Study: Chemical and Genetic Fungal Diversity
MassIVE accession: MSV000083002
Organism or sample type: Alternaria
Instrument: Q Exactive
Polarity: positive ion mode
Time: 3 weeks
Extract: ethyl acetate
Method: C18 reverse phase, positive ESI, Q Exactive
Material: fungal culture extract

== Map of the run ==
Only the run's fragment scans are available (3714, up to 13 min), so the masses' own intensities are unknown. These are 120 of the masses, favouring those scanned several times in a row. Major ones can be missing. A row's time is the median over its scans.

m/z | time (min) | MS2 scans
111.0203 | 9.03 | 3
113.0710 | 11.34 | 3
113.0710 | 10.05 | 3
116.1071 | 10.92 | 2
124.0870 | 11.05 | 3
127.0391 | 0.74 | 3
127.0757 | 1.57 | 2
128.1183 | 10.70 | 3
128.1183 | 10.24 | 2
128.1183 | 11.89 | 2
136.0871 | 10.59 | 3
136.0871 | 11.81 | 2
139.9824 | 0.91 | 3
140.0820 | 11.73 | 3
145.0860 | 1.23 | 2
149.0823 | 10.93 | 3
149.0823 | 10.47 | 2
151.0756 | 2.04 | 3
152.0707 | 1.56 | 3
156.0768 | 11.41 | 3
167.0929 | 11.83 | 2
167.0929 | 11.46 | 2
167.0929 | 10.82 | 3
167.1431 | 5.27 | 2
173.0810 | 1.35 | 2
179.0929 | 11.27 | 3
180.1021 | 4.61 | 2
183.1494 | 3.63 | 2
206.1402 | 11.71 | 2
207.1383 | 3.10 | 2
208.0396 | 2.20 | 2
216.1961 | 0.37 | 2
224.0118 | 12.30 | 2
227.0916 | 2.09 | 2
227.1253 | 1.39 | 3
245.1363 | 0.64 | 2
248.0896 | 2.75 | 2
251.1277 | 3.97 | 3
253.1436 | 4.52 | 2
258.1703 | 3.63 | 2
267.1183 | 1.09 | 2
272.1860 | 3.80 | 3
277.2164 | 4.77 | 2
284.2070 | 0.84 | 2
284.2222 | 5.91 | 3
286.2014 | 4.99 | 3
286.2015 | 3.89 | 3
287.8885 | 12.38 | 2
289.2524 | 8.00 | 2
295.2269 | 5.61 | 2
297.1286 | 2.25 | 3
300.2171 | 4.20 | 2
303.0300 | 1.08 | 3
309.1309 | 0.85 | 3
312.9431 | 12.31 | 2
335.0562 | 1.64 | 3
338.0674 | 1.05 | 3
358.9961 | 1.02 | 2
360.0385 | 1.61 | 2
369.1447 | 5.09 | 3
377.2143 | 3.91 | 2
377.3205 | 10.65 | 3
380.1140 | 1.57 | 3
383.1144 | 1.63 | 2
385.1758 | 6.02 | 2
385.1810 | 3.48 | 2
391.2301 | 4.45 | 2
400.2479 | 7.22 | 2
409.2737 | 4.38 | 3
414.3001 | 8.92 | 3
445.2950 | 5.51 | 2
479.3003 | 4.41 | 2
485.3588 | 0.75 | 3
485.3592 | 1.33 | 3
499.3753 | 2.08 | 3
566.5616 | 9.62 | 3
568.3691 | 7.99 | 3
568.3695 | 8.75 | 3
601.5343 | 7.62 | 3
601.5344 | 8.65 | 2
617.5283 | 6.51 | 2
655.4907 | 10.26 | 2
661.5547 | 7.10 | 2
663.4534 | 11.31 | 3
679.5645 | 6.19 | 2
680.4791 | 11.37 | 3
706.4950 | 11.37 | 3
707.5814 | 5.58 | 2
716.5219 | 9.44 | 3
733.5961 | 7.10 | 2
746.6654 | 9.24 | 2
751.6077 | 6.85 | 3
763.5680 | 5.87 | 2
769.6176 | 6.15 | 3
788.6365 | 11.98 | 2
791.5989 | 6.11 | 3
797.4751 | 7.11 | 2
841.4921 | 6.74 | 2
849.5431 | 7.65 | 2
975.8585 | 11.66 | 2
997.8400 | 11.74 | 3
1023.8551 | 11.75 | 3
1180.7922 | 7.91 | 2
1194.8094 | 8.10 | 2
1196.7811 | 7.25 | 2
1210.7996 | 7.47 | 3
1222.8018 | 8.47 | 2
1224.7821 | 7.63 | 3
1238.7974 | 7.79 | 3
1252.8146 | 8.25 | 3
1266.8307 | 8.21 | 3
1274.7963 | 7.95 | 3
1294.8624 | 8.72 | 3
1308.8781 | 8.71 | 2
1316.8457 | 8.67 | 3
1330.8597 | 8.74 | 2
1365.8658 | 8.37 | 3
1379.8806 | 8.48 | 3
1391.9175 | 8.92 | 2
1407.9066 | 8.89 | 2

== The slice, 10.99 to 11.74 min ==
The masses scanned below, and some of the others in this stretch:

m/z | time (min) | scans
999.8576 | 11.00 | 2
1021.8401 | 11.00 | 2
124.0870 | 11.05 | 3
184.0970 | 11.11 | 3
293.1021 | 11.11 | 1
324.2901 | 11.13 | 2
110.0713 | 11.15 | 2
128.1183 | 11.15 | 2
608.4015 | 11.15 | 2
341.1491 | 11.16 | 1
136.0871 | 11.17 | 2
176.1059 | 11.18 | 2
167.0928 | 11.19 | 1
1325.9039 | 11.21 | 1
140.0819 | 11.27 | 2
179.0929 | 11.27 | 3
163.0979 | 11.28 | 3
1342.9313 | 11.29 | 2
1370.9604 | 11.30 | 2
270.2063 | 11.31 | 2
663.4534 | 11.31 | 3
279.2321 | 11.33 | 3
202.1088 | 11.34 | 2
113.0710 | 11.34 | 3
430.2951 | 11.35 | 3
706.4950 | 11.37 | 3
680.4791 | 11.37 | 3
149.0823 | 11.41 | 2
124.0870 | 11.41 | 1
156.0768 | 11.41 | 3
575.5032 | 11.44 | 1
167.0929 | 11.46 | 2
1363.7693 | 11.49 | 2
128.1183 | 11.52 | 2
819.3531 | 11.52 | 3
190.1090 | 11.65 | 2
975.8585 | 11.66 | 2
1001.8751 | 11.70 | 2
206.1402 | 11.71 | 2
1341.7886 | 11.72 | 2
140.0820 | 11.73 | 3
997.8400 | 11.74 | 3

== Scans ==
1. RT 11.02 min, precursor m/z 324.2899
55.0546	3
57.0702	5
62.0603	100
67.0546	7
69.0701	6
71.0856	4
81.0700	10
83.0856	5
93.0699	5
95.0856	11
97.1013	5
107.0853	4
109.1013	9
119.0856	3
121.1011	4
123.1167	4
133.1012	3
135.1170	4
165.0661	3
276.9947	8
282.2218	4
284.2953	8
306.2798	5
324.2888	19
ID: Lipid NAE 18:2 (C20H37NO2, [M+H]+); chains and positions are not fixed. Confidence 0.95.

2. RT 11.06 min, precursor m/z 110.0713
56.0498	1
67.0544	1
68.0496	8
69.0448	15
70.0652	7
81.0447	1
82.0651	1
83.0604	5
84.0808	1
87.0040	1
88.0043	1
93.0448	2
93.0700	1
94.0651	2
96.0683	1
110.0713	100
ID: Ion formula C5H8N3+; adduct and structure open. Confidence 1.00.

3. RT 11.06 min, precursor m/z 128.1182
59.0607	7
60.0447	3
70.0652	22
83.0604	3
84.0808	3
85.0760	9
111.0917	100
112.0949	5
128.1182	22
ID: Ion formula C6H14N3+; adduct and structure open. Confidence 1.00.
Possible structures for C6H13N3 [M+H]+ (probability): 0.10 2-(2-methyl-4,5-dihydroimidazol-1-yl)ethanamine, CC1=NCCN1CCN; 0.90 none of these

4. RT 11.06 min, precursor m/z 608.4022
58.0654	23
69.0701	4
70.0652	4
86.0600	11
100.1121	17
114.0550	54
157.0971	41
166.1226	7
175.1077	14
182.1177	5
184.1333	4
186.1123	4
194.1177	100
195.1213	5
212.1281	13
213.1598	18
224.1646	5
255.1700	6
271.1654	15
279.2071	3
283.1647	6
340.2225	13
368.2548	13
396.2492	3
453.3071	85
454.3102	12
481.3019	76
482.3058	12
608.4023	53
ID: C31H54N5O7+; most likely C31H53N5O7 as [M+H]+. No structure assigned. Confidence 1.00. Likely class: Peptidomimetics.
Possible structures for C31H53N5O7 [M+H]+ (probability): 0.07 CCC(C)C1NC(=O)C2CCCN2C(=O)C(C(C)CC)OC(=O)CCNC(=O)C(C)N(C)C(=O)C(C(C)CC)N(C)C1=O; 0.06 CCC(C)C1N=C(O)C2CCCN2C(=O)C(CC(C)C)OC(=O)CCN=C(O)C(C)N(C)C(=O)C(C(C)CC)N(C)C1=O; 0.87 none of these

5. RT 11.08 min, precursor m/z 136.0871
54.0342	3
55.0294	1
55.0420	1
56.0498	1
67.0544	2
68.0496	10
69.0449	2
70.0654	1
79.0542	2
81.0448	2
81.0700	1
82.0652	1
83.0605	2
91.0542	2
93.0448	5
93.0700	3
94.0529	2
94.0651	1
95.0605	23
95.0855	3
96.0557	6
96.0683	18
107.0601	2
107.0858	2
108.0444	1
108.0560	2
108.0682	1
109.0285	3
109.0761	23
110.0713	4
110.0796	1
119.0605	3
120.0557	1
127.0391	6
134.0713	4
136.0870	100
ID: Ion formula C7H10N3+; adduct and structure open. Confidence 1.00.

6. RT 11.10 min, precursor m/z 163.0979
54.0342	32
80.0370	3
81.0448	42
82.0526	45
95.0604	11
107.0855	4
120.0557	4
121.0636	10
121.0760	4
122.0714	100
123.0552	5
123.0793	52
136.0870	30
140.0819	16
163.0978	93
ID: Ion formula C8H11N4+; adduct and structure open. Confidence 1.00.

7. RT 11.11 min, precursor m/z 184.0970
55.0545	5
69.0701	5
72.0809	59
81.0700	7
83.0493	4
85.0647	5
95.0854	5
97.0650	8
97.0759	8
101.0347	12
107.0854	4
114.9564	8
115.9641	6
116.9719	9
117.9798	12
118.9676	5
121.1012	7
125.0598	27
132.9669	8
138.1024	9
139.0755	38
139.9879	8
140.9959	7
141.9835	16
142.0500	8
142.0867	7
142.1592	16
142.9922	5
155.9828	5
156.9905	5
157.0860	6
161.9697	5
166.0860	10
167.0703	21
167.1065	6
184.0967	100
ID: Ion formula C9H14NO3+; adduct and structure open. Confidence 0.99.

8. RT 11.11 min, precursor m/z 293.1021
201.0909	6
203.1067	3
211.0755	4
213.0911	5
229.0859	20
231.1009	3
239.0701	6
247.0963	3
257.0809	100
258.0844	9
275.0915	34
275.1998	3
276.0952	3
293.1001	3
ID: Level 2: Altenuene | C15H16O6 | [M+H]+ | OC1C=C2c3cc(OC)cc(O)c3C(=O)OC2(C)CC1O. Belongs to Organoheterocyclic compounds > Benzopyrans.

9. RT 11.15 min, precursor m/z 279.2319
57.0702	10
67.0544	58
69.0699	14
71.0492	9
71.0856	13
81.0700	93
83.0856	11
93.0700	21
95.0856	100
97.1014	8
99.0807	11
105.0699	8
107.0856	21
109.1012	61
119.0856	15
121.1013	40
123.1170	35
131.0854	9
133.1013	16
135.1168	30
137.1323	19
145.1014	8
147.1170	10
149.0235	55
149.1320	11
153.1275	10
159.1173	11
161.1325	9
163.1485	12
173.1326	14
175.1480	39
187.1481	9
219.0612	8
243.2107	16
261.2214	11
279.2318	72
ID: Ion formula C18H31O2+; adduct and structure open. Confidence 1.00. Likely class: Fatty Acyls. Possibly formed in the source.

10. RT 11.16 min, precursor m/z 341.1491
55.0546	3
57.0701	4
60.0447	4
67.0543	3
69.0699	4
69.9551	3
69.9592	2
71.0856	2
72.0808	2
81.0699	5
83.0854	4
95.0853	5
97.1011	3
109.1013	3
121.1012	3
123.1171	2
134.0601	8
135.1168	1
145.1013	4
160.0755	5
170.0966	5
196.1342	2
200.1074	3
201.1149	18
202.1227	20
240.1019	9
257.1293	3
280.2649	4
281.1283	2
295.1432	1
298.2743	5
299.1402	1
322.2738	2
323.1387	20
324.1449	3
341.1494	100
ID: C19H21N2O4+; most likely C19H20N2O4 as [M+H]+. No structure assigned. Confidence 0.95.
Possible structures for C19H20N2O4 [M+H]+ (probability): 0.22 CC(=O)C1=C(O)C2C3C(=O)c4c(N)cccc4CC3C(C)(C)N2C1=O (in silico); 0.78 none of these

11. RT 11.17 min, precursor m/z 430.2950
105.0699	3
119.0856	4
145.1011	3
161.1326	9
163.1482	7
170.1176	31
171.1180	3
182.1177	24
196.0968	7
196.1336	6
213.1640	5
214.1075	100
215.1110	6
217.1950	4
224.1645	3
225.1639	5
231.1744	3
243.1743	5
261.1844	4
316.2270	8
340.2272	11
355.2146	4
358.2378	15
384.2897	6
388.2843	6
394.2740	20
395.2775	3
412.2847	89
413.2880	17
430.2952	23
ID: [M+H]+ of C26H39NO4; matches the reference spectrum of CCC(C)c1c(O)c(C(=O)C2C3C(C)CC(C)CC3C=CC2C2(C)OC2C)c(O)n1C.

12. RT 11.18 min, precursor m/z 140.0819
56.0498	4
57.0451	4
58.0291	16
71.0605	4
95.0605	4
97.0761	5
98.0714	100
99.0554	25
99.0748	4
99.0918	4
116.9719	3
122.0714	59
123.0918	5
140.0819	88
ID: C6H10N3O+; most likely C6H9N3O as [M+H]+. No structure assigned. Confidence 0.85.

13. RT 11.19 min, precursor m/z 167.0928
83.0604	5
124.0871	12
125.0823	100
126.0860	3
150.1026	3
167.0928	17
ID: C7H11N4O+; most likely C7H10N4O as [M+H]+. No structure assigned. Confidence 0.95. Likely class: Organonitrogen compounds.
Possible structures for C7H10N4O [M+H]+ (probability): 0.06 CC(=O)Nc1nc(C)nc(C)n1 (in silico); 0.05 CC(=O)Nc1nnc(C)c(C)n1 (in silico); 0.04 N-[6-(methylamino)pyrimidin-4-yl]acetamide, CNc1cc(NC(C)=O)ncn1; 0.85 none of these

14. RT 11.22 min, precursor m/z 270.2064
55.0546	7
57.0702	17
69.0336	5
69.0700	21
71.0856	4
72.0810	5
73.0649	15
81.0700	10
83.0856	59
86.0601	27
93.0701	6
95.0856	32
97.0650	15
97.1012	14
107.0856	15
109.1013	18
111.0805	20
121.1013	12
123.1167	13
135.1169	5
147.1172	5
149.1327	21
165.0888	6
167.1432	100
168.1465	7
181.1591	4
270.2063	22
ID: Ion formula C15H28NO3+; adduct and structure open. Confidence 0.96.

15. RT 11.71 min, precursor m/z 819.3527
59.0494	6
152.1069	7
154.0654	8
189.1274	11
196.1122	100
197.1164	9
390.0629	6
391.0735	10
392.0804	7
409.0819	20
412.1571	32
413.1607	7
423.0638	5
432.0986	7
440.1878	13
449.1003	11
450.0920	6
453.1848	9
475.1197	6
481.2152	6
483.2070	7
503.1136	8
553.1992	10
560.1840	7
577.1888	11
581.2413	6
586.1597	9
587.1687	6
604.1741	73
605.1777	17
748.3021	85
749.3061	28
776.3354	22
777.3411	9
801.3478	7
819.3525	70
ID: By mass alone: 152.1069 C9H14NO+, 59.0494 C3H7O+. No confident formula. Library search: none.

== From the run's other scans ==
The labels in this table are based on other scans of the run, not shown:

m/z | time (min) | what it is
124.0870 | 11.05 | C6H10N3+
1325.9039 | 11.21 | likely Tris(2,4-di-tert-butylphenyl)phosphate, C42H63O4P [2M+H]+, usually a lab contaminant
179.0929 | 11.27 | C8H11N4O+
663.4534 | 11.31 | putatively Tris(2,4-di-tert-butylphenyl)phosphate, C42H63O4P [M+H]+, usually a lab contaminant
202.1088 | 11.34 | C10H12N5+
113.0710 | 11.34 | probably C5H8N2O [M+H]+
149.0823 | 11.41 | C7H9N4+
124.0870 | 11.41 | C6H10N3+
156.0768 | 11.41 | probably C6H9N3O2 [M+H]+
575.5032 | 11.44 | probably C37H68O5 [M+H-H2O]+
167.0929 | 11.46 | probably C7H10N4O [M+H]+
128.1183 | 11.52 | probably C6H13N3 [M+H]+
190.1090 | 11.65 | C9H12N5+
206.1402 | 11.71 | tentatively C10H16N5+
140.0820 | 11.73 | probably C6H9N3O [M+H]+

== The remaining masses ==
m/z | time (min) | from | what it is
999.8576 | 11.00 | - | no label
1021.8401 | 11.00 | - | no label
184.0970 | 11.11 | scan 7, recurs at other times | C9H14NO3+ (perhaps background, or a peak's tail)
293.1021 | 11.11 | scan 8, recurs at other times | putatively Altenuene, C15H16O6 [M+H]+ (perhaps background, or a peak's tail)
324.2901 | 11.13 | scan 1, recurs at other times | NAE 18:2, C20H37NO2 [M+H]+ (perhaps background, or a peak's tail)
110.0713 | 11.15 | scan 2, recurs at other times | C5H8N3+ (perhaps background, or a peak's tail)
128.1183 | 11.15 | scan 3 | C6H14N3+
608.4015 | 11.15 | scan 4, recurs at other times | probably C31H53N5O7 [M+H]+ (perhaps background, or a peak's tail)
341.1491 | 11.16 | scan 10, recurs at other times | probably C19H20N2O4 [M+H]+ (perhaps background, or a peak's tail)
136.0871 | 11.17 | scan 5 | C7H10N3+
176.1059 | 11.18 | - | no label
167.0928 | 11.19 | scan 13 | probably C7H10N4O [M+H]+
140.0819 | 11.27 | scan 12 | probably C6H9N3O [M+H]+
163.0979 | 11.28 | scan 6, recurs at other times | C8H11N4+ (perhaps background, or a peak's tail)
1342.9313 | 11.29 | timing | probably [2M+NH4]+ of the molecule that gives 663.4534 (putatively Tris(2,4-di-tert-butylphenyl)phosphate), usually a lab contaminant
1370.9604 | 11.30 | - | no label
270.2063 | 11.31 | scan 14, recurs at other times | C15H28NO3+ (perhaps background, or a peak's tail)
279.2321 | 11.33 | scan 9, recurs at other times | C18H31O2+ (perhaps background, or a peak's tail)
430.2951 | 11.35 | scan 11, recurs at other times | putatively CCC(C)c1c(O)c(C(=O)C2C3C(C)CC(C)CC3C=CC2C2(C)OC2C)c(O)n1C, C26H39NO4 [M+H]+ (perhaps background, or a peak's tail)
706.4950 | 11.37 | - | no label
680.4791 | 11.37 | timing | probably [M+NH4]+ of the molecule that gives 663.4534 (putatively Tris(2,4-di-tert-butylphenyl)phosphate), usually a lab contaminant
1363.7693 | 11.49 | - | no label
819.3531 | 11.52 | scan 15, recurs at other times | no label (perhaps background, or a peak's tail)
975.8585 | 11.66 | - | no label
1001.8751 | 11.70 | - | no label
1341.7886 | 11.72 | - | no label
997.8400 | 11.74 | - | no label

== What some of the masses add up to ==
- At 11.31 min, 3 masses probably come from one molecule, putatively Tris(2,4-di-tert-butylphenyl)phosphate (C42H63O4P), usually a lab contaminant: 663.4534 [M+H]+, 680.4791 [M+NH4]+ and 1342.9313 [2M+NH4]+.